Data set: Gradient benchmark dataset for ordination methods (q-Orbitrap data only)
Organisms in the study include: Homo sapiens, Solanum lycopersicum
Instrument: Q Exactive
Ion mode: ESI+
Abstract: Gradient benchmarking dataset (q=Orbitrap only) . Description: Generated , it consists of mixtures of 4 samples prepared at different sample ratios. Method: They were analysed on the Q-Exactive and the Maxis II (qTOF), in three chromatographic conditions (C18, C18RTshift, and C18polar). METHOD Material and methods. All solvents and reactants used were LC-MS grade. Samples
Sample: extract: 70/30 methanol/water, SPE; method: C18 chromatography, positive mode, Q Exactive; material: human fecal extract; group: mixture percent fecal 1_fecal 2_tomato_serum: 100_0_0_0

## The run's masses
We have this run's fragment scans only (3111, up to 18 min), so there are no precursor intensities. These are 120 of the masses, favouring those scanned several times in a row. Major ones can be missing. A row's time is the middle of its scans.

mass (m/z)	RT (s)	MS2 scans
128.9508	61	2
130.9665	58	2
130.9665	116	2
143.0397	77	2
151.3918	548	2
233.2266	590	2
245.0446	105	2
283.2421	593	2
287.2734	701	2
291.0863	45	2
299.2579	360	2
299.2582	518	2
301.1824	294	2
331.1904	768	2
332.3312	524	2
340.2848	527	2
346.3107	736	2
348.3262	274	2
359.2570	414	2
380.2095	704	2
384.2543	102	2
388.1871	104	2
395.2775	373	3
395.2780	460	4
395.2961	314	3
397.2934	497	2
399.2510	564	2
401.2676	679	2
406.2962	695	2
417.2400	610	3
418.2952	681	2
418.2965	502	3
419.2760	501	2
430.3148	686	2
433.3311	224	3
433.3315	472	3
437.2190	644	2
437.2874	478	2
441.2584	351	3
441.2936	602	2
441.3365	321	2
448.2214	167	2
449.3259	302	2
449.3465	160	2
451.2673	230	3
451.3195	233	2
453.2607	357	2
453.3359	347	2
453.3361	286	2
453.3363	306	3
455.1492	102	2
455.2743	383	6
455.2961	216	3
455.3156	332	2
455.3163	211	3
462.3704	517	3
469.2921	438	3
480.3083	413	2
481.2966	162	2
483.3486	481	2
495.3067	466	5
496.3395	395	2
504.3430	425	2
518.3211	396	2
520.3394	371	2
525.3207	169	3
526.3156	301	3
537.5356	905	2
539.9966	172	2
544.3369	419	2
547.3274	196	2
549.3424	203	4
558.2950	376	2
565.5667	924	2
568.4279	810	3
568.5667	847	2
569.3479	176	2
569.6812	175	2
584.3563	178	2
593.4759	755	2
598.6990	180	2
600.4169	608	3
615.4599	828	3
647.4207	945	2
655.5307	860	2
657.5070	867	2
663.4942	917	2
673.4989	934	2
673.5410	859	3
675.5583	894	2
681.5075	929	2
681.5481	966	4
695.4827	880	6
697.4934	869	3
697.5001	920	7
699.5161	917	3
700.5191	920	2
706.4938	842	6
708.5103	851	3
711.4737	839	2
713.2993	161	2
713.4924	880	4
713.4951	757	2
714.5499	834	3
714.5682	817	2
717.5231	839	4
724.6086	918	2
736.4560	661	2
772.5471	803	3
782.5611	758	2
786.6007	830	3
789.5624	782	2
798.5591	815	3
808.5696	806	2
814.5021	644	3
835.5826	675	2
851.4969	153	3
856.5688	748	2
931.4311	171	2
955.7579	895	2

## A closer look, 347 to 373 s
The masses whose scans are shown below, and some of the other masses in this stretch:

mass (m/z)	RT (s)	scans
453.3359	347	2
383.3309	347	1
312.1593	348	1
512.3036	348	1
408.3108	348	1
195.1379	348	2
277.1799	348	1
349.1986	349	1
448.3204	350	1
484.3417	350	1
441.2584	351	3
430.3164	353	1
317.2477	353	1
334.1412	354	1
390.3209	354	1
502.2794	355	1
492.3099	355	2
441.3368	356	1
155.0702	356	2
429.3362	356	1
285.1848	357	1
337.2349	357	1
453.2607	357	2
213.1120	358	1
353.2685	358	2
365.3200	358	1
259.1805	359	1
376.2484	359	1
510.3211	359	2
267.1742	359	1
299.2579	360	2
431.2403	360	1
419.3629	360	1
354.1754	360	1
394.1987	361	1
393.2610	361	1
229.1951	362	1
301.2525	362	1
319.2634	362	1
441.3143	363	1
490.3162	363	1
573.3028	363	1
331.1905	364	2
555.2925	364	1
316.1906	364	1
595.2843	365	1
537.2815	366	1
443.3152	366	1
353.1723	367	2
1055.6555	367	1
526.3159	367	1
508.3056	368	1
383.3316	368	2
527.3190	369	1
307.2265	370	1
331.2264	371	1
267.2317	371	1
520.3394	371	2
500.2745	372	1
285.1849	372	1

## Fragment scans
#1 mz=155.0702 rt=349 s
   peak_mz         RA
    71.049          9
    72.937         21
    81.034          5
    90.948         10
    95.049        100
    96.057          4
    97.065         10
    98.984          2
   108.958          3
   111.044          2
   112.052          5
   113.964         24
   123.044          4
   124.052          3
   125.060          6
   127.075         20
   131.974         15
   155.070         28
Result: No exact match. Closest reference: 3,4-Dimethoxy-5-hydroxybenzaldehyde, COc1cc(C=O)cc(O)c1OC ([M+H]+ 183.0652), shifted by -27.9949 (-CO). That gives C8H10O3 ([M+H]+). The scaffold is a hypothesis.
Fragment ions: 155.070: C8H11O3+ precursor | 127.075: C7H11O2+ loss of CO | 123.044: C7H7O2+ loss of CH4O | 95.049: C6H7O+ loss of C2H4O2

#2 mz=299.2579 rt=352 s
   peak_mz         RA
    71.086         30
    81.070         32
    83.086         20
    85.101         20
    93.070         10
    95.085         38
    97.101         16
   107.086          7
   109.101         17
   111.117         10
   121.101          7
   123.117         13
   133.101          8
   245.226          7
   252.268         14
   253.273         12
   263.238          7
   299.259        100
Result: Tentatively the lipid MG 15:0 (C18H36O4, [M+H-H2O]+). (p = 0.55).
Fragment ions: 299.259: C18H35O3+ precursor | 245.226: C18H29+ loss of 3 H2O | 111.117: C8H15+ loss of C10H20O3 | 109.101: C8H13+ loss of C10H22O3 | 107.086: C8H11+ | 97.101: C7H13+ | 95.085: C7H11+ | 93.070: C7H9+ | 85.101: C6H13+ | 83.086: C6H11+ | 81.070: C6H9+ | 71.086: C5H11+

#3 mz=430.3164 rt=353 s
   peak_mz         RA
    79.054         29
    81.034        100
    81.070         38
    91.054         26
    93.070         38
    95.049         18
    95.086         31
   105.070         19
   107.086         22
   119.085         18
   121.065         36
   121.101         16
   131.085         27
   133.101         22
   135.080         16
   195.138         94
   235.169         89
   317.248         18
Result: Ion formula probably C23H44NO6+. (p = 0.63).
Fragment ions: 317.248: C21H33O2+ | 235.169: C15H23O2+ | 195.138: C12H19O2+ | 135.080: C9H11O+ | 131.085: C10H11+ | 121.065: C8H9O+ | 119.085: C9H11+ | 107.086: C8H11+ | 105.070: C8H9+ | 95.086: C7H11+ | 95.049: C6H7O+ | 93.070: C7H9+ | 91.054: C7H7+ | 81.070: C6H9+ | 81.034: C5H5O+ | 79.054: C6H7+

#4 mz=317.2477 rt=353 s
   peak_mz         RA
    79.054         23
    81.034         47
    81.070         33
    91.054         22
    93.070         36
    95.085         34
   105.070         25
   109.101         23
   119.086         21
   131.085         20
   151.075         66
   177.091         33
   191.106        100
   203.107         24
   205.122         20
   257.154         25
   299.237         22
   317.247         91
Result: Composition C21H33O2+; not identified further. (p = 1.00).
Fragment ions: 317.247: C21H33O2+ precursor | 299.237: C21H31O+ loss of H2O | 205.122: C13H17O2+ loss of C8H16 | 203.107: C13H15O2+ loss of C8H18 | 191.106: C12H15O2+ loss of C9H18 | 177.091: C11H13O2+ loss of C10H20 | 151.075: C9H11O2+ loss of C12H22 | 131.085: C10H11+ loss of C11H22O2 | 119.086: C9H11+ loss of C12H22O2 | 109.101: C8H13+ | 105.070: C8H9+ | 95.085: C7H11+ | 93.070: C7H9+ | 91.054: C7H7+ | 81.070: C6H9+ | 81.034: C5H5O+ | 79.054: C6H7+

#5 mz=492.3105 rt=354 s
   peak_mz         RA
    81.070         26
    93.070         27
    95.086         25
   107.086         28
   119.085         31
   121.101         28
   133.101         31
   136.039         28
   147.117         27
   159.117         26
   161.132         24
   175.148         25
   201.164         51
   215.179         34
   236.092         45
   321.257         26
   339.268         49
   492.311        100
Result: C31H42NO4+; most likely C31H45NO6 as [M+H-2H2O]+. No structure assigned. (p = 0.86). Likely class: Steroids and steroid derivatives.
Fragment ions: 492.311: C31H42NO4+ precursor | 339.268: C24H35O+ loss of C7H7NO3 | 321.257: C24H33+ loss of C7H9NO4 | 236.092: C12H14NO4+ | 215.179: C16H23+ | 201.164: C15H21+ | 175.148: C13H19+ | 161.132: C12H17+ | 159.117: C12H15+ | 147.117: C11H15+ | 136.039: C7H6NO2+ | 119.085: C9H11+ | 107.086: C8H11+ | 95.086: C7H11+ | 93.070: C7H9+ | 81.070: C6H9+
Structure candidates for C31H45NO6 [M+H-2H2O]+, most likely first: CC(CCC(=O)Nc1ccc(O)c(C(=O)O)c1)C1CCC2C3CCC4CC(O)CCC4(C)C3CC(O)C12C (in silico), p=0.12 | CC(CCC(=O)Nc1ccc(O)c(C(=O)O)c1)C1CCC2C3C(O)CC4CC(O)CCC4(C)C3CCC12C, p=0.05 | other, p=0.83

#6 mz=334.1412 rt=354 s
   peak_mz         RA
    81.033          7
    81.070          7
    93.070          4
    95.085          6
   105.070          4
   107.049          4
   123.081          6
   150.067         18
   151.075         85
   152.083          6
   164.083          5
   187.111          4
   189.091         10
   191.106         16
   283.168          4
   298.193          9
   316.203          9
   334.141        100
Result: Ion formula probably C19H21NNaO3+. This ion alone may not settle the call. (p = 0.58).
Fragment ions: 334.141: C19H21NNaO3+ precursor | 191.106: C12H15O2+ loss of C7H6NNaO | 189.091: C12H13O2+ loss of C7H8NNaO | 187.111: C13H15O+ loss of C6H6NNaO2 | 151.075: C9H11O2+ loss of C10H10NNaO | 150.067: C9H10O2+• | 123.081: C8H11O+ | 107.049: C7H7O+ | 105.070: C8H9+ | 95.085: C7H11+ | 93.070: C7H9+ | 81.070: C6H9+ | 81.033: C5H5O+

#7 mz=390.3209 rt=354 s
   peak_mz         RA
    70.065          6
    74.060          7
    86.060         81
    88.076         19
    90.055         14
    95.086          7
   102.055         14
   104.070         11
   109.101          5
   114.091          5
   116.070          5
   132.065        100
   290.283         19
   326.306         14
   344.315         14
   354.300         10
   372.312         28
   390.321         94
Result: C21H44NO5+; most likely C21H43NO5 as [M+H]+. No structure assigned. (p = 0.98).
Fragment ions: 390.321: C21H44NO5+ precursor | 372.312: C21H42NO4+ loss of H2O | 354.300: C21H40NO3+ loss of 2 H2O | 344.315: C20H42NO3+ loss of CH2O2 | 326.306: C20H40NO2+ loss of CH2O2 + H2O | 290.283: C20H36N+ | 132.065: C5H10NO3+ | 116.070: C5H10NO2+ | 114.091: C6H12NO+ | 109.101: C8H13+ | 104.070: C4H10NO2+ | 102.055: C4H8NO2+ | 95.086: C7H11+ | 90.055: C3H8NO2+ | 88.076: C4H10NO+ | 86.060: C4H8NO+ | 74.060: C3H8NO+ | 70.065: C4H8N+
Structure candidates for C21H43NO5 [M+H]+, most likely first: CCCCCCCCCCCCCCC(O)C(O)C(CO)NC(C)C(=O)O (in silico), p=0.18 | other, p=0.82

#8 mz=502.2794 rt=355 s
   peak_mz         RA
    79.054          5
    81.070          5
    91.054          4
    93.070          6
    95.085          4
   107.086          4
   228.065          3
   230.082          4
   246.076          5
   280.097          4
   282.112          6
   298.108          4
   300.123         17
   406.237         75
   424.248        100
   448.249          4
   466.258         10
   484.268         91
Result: Composition C28H40NO7+; not identified further. (p = 1.00).
Fragment ions: 484.268: C28H38NO6+ loss of H2O | 466.258: C28H36NO5+ loss of 2 H2O | 448.249: C28H34NO4+ loss of 3 H2O | 424.248: C26H34NO4+ loss of C2H6O3 | 406.237: C26H32NO3+ | 300.123: C17H18NO4+ | 298.108: C17H16NO4+ | 282.112: C17H16NO3+ | 246.076: C13H12NO4+ | 107.086: C8H11+ | 93.070: C7H9+ | 81.070: C6H9+ | 79.054: C6H7+

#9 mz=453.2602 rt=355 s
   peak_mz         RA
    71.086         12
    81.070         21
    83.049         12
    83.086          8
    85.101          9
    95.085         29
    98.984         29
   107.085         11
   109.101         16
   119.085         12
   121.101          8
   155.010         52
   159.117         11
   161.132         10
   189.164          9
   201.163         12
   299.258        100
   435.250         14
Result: Ion formula probably C21H42O8P+. (p = 0.70).
Fragment ions: 435.250: C21H40O7P+ loss of H2O | 299.258: C18H35O3+ loss of C3H7O5P | 201.163: C15H21+ | 189.164: C14H21+ | 161.132: C12H17+ | 159.117: C12H15+ | 155.010: C3H8O5P+ | 119.085: C9H11+ | 109.101: C8H13+ | 107.085: C8H11+ | 98.984: H4O4P+ | 95.085: C7H11+ | 85.101: C6H13+ | 83.086: C6H11+ | 83.049: C5H7O+ | 81.070: C6H9+ | 71.086: C5H11+

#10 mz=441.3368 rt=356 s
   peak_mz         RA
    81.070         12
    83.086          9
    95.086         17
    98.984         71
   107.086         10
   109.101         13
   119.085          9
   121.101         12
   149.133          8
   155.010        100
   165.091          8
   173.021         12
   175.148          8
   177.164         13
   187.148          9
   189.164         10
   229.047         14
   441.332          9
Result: Composition C29H45O3+; not identified further. A better scan would help confirm this. Some main peaks are unassigned, so the spectrum may be mixed.

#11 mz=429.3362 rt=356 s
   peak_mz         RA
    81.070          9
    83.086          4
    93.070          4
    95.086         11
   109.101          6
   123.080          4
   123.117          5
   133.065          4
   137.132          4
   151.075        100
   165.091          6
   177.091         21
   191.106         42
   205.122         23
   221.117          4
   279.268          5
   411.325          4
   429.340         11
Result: Composition C28H45O3+; not identified further. (p = 0.99). Likely class: Prenol lipids.
Fragment ions: 429.340: C28H45O3+ precursor | 279.268: C19H35O+ loss of C9H10O2 | 205.122: C13H17O2+ | 191.106: C12H15O2+ | 177.091: C11H13O2+ | 165.091: C10H13O2+ | 151.075: C9H11O2+ | 109.101: C8H13+ | 95.086: C7H11+ | 83.086: C6H11+ | 81.070: C6H9+

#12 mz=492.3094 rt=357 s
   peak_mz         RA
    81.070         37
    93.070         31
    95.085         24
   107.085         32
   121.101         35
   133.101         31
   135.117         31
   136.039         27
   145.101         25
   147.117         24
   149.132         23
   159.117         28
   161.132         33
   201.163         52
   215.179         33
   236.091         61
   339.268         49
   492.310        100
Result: C31H42NO4+; most likely C31H45NO6 as [M+H-2H2O]+. No structure assigned. (p = 0.84). Likely class: Steroids and steroid derivatives.
Fragment ions: 492.310: C31H42NO4+ precursor | 339.268: C24H35O+ loss of C7H7NO3 | 236.091: C12H14NO4+ | 215.179: C16H23+ | 201.163: C15H21+ | 161.132: C12H17+ | 159.117: C12H15+ | 149.132: C11H17+ | 147.117: C11H15+ | 145.101: C11H13+ | 136.039: C7H6NO2+ | 107.085: C8H11+ | 95.085: C7H11+ | 93.070: C7H9+ | 81.070: C6H9+
Structure candidates for C31H45NO6 [M+H-2H2O]+, most likely first: CC(CCC(=O)Nc1ccc(O)c(C(=O)O)c1)C1CCC2C3CCC4CC(O)CCC4(C)C3CC(O)C12C (in silico), p=0.12 | CC(CCC(=O)Nc1ccc(O)c(C(=O)O)c1)C1CCC2C3C(O)CC4CC(O)CCC4(C)C3CCC12C, p=0.05 | other, p=0.83

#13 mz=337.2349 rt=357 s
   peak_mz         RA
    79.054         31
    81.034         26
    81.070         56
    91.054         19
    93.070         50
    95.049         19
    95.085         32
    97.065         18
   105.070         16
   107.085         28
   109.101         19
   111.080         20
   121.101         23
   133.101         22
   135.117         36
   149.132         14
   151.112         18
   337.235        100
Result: Ion formula probably C18H34NaO4+. This spectrum alone may not be enough to confirm it. (p = 0.57).
Fragment ions: 337.235: C18H34NaO4+ precursor | 151.112: C10H15O+ | 149.132: C11H17+ | 111.080: C7H11O+ | 109.101: C8H13+ | 107.085: C8H11+ | 105.070: C8H9+ | 97.065: C6H9O+ | 95.085: C7H11+ | 95.049: C6H7O+ | 93.070: C7H9+ | 91.054: C7H7+ | 81.070: C6H9+ | 81.034: C5H5O+ | 79.054: C6H7+

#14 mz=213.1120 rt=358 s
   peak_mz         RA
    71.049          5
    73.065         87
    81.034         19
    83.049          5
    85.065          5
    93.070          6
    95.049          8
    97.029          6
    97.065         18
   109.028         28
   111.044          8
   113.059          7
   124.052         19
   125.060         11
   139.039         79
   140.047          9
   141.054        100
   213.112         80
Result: Composition C11H17O4+; not identified further. (p = 0.99).
Fragment ions: 213.112: C11H17O4+ precursor | 141.054: C7H9O3+ loss of C4H8O | 139.039: C7H7O3+ loss of C4H10O | 125.060: C7H9O2+ loss of C4H8O2 | 124.052: C7H8O2+• | 113.059: C6H9O2+ loss of C5H8O2 | 111.044: C6H7O2+ loss of C5H10O2 | 109.028: C6H5O2+ loss of C5H12O2 | 97.065: C6H9O+ loss of C5H8O3 | 97.029: C5H5O2+ loss of C6H12O2 | 95.049: C6H7O+ loss of C5H10O3 | 93.070: C7H9+ loss of C4H8O4 | 85.065: C5H9O+ loss of C6H8O3 | 83.049: C5H7O+ loss of C6H10O3 | 81.034: C5H5O+ loss of C6H12O3 | 73.065: C4H9O+ loss of C7H8O3 | 71.049: C4H7O+ loss of C7H10O3

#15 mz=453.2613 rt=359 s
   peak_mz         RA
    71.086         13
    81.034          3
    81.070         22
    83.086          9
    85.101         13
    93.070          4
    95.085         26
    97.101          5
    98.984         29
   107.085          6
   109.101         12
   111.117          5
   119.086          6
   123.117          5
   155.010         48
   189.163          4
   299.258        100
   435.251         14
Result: Ion formula probably C21H42O8P+. (p = 0.70). Likely class: Glycerophospholipids.
Fragment ions: 435.251: C21H40O7P+ loss of H2O | 299.258: C18H35O3+ loss of C3H7O5P | 189.163: C14H21+ | 155.010: C3H8O5P+ | 119.086: C9H11+ | 111.117: C8H15+ | 109.101: C8H13+ | 107.085: C8H11+ | 98.984: H4O4P+ | 97.101: C7H13+ | 95.085: C7H11+ | 85.101: C6H13+ | 83.086: C6H11+ | 81.070: C6H9+ | 71.086: C5H11+

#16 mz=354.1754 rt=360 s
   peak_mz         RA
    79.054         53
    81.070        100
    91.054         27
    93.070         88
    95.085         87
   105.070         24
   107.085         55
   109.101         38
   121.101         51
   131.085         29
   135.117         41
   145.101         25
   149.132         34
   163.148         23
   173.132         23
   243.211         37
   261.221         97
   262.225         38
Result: C20H26NaO4+; most likely C20H26O4 as [M+Na]+. No structure assigned. What was isolated is the M+1 isotope of that ion. (p = 0.70)

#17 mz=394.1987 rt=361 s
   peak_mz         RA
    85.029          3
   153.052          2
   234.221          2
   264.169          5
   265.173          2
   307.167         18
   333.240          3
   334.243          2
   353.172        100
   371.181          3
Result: Ion formula probably C22H29NNaO4+. This ion alone may not settle the call. (p = 0.88).
Fragment ions: 353.172: C20H26NaO4+ loss of C2H3N | 307.167: C19H24NaO2+ loss of C3H5NO2

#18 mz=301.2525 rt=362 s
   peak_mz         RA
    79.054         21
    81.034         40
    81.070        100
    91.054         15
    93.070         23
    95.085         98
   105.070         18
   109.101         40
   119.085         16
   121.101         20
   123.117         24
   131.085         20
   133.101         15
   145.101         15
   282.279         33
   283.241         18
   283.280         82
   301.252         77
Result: Composition C21H33O+; not identified further. (p = 0.99).
Fragment ions: 301.252: C21H33O+ precursor | 145.101: C11H13+ loss of C10H20O | 131.085: C10H11+ loss of C11H22O | 119.085: C9H11+ loss of C12H22O | 109.101: C8H13+ loss of C13H20O | 105.070: C8H9+ loss of C13H24O | 95.085: C7H11+ | 93.070: C7H9+ | 91.054: C7H7+ | 81.070: C6H9+ | 81.034: C5H5O+ | 79.054: C6H7+

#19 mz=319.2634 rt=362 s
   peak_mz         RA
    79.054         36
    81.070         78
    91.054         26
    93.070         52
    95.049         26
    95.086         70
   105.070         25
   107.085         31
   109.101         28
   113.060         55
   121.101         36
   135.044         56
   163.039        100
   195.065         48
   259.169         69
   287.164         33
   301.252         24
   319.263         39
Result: Composition C21H35O2+; not identified further. (p = 1.00).
Fragment ions: 319.263: C21H35O2+ precursor | 301.252: C21H33O+ loss of H2O | 135.044: C8H7O2+ loss of C13H28 | 113.060: C6H9O2+ | 109.101: C8H13+ | 107.085: C8H11+ | 105.070: C8H9+ | 95.086: C7H11+ | 95.049: C6H7O+ | 93.070: C7H9+ | 91.054: C7H7+ | 81.070: C6H9+ | 79.054: C6H7+
Structure candidates, most likely first: 3alpha-hydroxy-5alpha-pregnan-20-one, CC(=O)C1CCC2C3CCC4CC(O)CCC4(C)C3CCC12C as [M+H]+, p=0.17 | 2-(8-hydroxy-7-oxooct-5-enyl)-3-octylcyclopentan-1-one, CCCCCCCCC1CCC(=O)C1CCCCC=CC(=O)CO as [M+H-H2O]+, p=0.03 | other, p=0.80

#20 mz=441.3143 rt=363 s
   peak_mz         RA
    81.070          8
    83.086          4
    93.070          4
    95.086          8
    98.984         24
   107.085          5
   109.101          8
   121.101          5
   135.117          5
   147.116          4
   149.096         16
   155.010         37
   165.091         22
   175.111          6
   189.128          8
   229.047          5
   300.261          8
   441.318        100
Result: By mass alone: 165.091 C10H13O2+, 149.096 C10H13O+, 147.116 C11H15+, 109.101 C8H13+, 107.085 C8H11+, 95.086 C7H11+, 93.070 C7H9+, 83.086 C6H11+, 81.070 C6H9+.

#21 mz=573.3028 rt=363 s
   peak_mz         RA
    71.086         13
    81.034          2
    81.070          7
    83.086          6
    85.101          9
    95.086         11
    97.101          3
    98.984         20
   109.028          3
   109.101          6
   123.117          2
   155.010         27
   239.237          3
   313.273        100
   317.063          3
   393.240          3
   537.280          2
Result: Ion formula probably C25H50O12P+. This ion alone may not settle the call. (p = 0.81).
Fragment ions: 313.273: C19H37O3+ | 155.010: C3H8O5P+ | 109.101: C8H13+ | 98.984: H4O4P+ | 95.086: C7H11+ | 85.101: C6H13+ | 83.086: C6H11+ | 81.070: C6H9+ | 71.086: C5H11+

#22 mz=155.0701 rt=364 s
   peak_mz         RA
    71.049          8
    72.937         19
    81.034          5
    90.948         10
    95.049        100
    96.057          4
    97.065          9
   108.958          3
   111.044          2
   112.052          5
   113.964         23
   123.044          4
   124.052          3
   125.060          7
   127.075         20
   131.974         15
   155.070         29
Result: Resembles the [M+H]+ spectrum of 3,4-Dimethoxy-5-hydroxybenzaldehyde (COc1cc(C=O)cc(O)c1OC, m/z 183.0652); the precursor differs by -CO. That gives C8H10O3 ([M+H]+). The scaffold is a hypothesis.
Fragment ions: 155.070: C8H11O3+ precursor | 127.075: C7H11O2+ loss of CO | 123.044: C7H7O2+ loss of CH4O | 95.049: C6H7O+ loss of C2H4O2

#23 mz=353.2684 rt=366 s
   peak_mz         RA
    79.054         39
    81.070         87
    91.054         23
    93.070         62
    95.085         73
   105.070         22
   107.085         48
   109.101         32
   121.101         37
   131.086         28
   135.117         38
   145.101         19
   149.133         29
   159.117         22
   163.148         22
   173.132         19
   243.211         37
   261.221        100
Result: [M+H]+ of MG 18:3, C21H36O4. (p = 0.92).
Fragment ions: 261.221: C18H29O+ loss of C3H8O3 | 243.211: C18H27+ | 173.132: C13H17+ | 163.148: C12H19+ loss of C9H18O4 | 159.117: C12H15+ | 149.133: C11H17+ | 145.101: C11H13+ | 131.086: C10H11+ | 109.101: C8H13+ | 107.085: C8H11+ | 105.070: C8H9+ | 95.085: C7H11+ | 93.070: C7H9+ | 91.054: C7H7+ | 81.070: C6H9+ | 79.054: C6H7+

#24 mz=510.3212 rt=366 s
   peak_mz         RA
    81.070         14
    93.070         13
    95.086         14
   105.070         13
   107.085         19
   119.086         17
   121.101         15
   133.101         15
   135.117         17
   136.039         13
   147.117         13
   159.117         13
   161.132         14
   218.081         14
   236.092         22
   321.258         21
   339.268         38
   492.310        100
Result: This mass peaks at the same time as that of scan 5, and together they fit one molecule, C31H45NO6, as [M+H-2H2O]+ there and [M+H-H2O]+ here. That would make the ion C31H44NO5+.
Fragment ions: 492.310: C31H42NO4+ loss of H2O | 339.268: C24H35O+ loss of C7H9NO4 | 321.258: C24H33+ loss of C7H11NO5 | 236.092: C12H14NO4+ | 218.081: C12H12NO3+ | 161.132: C12H17+ | 159.117: C12H15+ | 147.117: C11H15+ | 136.039: C7H6NO2+ | 119.086: C9H11+ | 107.085: C8H11+ | 105.070: C8H9+ | 95.086: C7H11+ | 93.070: C7H9+ | 81.070: C6H9+

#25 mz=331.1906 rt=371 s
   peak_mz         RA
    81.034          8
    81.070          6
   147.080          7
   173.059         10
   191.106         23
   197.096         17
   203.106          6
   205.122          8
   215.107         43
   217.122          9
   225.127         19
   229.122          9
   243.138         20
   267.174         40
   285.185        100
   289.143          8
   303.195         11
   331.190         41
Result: Putatively carnosol (C20H26O4, [M+H]+): CC(C)c1cc2c(c(O)c1O)C13CCCC(C)(C)C1CC2OC3=O A positional isomer or stereoisomer could give the same spectrum.
Fragment ions: 331.190: C20H27O4+ precursor | 303.195: C19H27O3+ loss of CO | 289.143: C17H21O4+ loss of C3H6 | 285.185: C19H25O2+ loss of CH2O2 | 267.174: C19H23O+ loss of CH2O2 + H2O | 243.138: C16H19O2+ loss of C4H8O2 | 229.122: C15H17O2+ loss of C5H10O2 | 225.127: C16H17O+ loss of C4H10O3 | 217.122: C14H17O2+ loss of C6H10O2 | 215.107: C14H15O2+ loss of C6H12O2 | 205.122: C13H17O2+ loss of C7H10O2 | 203.106: C13H15O2+ loss of C7H12O2 | 197.096: C14H13O+ loss of C6H14O3 | 191.106: C12H15O2+ loss of C8H12O2 | 173.059: C11H9O2+ loss of C9H18O2

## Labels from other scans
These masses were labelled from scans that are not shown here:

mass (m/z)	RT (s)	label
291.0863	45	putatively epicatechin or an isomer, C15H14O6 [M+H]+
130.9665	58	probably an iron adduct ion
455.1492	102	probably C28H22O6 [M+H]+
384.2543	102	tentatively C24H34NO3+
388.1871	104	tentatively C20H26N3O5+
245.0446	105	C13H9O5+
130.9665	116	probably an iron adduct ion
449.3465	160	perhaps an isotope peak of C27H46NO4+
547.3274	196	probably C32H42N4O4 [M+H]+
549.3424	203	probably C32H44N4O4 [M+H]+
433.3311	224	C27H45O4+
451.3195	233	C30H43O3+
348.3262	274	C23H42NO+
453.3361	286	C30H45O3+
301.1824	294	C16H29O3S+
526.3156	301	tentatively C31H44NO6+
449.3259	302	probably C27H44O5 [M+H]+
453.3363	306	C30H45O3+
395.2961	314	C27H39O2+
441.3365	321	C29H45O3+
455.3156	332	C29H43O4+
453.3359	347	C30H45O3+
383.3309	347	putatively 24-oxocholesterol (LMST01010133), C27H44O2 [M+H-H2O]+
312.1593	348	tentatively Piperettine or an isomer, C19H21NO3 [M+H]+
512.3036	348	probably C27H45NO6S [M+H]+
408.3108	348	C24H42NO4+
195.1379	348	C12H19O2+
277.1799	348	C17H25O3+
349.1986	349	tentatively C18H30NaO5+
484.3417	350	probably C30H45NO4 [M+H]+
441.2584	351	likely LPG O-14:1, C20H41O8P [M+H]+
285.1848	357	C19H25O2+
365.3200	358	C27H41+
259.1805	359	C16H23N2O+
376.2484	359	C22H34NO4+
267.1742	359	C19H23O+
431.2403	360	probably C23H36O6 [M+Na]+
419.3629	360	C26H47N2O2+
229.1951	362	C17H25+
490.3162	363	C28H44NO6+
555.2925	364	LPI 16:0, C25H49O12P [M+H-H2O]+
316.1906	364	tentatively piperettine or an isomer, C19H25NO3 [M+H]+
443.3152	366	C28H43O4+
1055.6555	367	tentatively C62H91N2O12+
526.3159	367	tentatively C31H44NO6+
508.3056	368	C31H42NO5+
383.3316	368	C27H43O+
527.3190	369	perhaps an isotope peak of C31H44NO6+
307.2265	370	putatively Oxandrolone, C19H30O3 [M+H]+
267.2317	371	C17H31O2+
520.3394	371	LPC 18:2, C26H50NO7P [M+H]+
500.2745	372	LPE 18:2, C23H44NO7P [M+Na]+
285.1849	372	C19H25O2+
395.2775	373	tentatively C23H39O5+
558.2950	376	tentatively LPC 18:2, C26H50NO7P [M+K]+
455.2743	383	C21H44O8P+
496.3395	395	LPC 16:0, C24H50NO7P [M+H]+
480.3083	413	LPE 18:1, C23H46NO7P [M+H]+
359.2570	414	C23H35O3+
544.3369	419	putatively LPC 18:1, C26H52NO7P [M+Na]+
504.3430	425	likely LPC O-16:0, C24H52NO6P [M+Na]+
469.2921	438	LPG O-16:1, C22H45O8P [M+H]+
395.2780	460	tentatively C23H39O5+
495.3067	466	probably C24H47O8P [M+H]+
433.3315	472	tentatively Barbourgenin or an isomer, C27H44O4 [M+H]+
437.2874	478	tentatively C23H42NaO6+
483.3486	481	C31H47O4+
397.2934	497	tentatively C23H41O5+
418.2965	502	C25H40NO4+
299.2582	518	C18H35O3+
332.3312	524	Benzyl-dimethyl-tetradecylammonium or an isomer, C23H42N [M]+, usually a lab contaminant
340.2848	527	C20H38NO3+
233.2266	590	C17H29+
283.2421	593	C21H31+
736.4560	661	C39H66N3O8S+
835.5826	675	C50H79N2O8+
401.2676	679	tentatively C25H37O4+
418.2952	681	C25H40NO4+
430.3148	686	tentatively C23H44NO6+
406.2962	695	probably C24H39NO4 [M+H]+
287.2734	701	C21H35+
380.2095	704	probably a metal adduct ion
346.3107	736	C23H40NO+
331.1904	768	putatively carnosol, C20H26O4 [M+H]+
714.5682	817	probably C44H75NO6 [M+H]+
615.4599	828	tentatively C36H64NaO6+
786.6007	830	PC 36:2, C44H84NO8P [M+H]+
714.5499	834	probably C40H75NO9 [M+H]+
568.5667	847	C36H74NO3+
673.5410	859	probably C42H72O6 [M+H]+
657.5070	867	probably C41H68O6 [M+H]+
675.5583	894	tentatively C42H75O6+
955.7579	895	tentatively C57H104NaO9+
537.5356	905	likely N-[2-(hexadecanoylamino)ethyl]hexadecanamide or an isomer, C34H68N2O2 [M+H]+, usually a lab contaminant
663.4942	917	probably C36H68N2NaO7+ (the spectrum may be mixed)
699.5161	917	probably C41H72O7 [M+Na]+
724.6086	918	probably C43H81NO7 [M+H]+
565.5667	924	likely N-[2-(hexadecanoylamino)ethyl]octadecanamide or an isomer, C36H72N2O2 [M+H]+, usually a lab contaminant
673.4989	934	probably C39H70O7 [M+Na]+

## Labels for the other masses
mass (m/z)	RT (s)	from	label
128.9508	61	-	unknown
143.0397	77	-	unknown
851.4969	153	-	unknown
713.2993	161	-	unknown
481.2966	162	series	probably an ethoxylated polymer, in a series 44.026 Da apart in neutral mass
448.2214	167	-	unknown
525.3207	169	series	probably an ethoxylated polymer, in a series 44.026 Da apart in neutral mass
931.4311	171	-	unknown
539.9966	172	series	probably an ethoxylated polymer, in a series 44.026 Da apart in neutral mass
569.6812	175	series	probably an ethoxylated polymer, in a series 44.026 Da apart in neutral mass
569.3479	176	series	probably an ethoxylated polymer, in a series 44.026 Da apart in neutral mass
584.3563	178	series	probably an ethoxylated polymer, in a series 44.026 Da apart in neutral mass
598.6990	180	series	probably an ethoxylated polymer, in a series 44.026 Da apart in neutral mass
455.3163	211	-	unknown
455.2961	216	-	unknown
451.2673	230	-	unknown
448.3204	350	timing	probably [M+H-2H2O]+ of the molecule that gives 484.3417 (C30H45NO4)
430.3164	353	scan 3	tentatively C23H44NO6+
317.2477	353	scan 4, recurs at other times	C21H33O2+ (perhaps background, or a peak's tail)
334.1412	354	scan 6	tentatively C19H21NNaO3+
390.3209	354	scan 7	probably C21H43NO5 [M+H]+
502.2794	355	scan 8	C28H40NO7+
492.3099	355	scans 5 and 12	probably C31H45NO6 [M+H-2H2O]+
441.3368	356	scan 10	probably C29H45O3+ (the spectrum may be mixed)
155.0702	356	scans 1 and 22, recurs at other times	probably C8H10O3 [M+H]+ (perhaps background, or a peak's tail)
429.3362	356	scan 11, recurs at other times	C28H45O3+ (perhaps background, or a peak's tail)
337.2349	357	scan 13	tentatively C18H34NaO4+
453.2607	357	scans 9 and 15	tentatively C21H42O8P+
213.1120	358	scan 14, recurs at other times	C11H17O4+ (perhaps background, or a peak's tail)
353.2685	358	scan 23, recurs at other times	MG 18:3, C21H36O4 [M+H]+ (perhaps background, or a peak's tail)
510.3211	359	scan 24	tentatively C31H44NO5+
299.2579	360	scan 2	tentatively MG 15:0, C18H36O4 [M+H-H2O]+
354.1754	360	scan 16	perhaps an isotope peak of C20H26NaO4+
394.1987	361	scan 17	tentatively C22H29NNaO4+
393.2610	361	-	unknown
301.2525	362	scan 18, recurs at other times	C21H33O+ (perhaps background, or a peak's tail)
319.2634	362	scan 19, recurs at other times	C21H35O2+ (perhaps background, or a peak's tail)
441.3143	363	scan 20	unknown
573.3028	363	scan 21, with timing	probably [M+H]+ of the molecule that gives 555.2925 (LPI 16:0)
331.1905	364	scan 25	putatively carnosol, C20H26O4 [M+H]+
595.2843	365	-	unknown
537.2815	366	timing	probably [M+H-2H2O]+ of the molecule that gives 555.2925 (LPI 16:0)
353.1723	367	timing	probably [M+Na]+ of the molecule that gives 331.1905 (putatively carnosol)
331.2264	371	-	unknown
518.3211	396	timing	probably [M+Na]+ of the molecule that gives 496.3395 (LPC 16:0)
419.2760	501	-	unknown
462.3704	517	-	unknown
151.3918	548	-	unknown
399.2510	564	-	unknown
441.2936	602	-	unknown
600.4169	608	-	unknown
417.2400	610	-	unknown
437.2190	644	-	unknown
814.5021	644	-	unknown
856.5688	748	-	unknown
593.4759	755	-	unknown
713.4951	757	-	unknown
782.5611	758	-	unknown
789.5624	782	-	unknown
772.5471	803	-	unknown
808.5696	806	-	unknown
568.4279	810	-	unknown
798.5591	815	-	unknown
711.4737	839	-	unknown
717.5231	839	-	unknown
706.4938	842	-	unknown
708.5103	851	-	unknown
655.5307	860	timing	probably [M+H-H2O]+ of the molecule that gives 673.5410 (C42H72O6)
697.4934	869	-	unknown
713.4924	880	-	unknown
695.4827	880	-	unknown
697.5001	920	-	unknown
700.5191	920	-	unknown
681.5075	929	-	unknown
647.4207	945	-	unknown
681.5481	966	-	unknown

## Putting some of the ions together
- At 350 s, 2 masses probably come from one molecule, C30H45NO4: 484.3417 [M+H]+ and 448.3204 [M+H-2H2O]+.
- At 364 s, 2 masses probably come from one molecule, putatively carnosol (C20H26O4): 331.1905 [M+H]+ and 353.1723 [M+Na]+.
- At 364 s, 3 masses probably come from one molecule, LPI 16:0 (C25H49O12P): 555.2925 [M+H-H2O]+, 573.3028 [M+H]+ and 537.2815 [M+H-2H2O]+.
- At 395 s, 2 masses probably come from one molecule, LPC 16:0 (C24H50NO7P): 496.3395 [M+H]+ and 518.3211 [M+Na]+.
- At 859 s, 2 masses probably come from one molecule, C42H72O6: 673.5410 [M+H]+ and 655.5307 [M+H-H2O]+.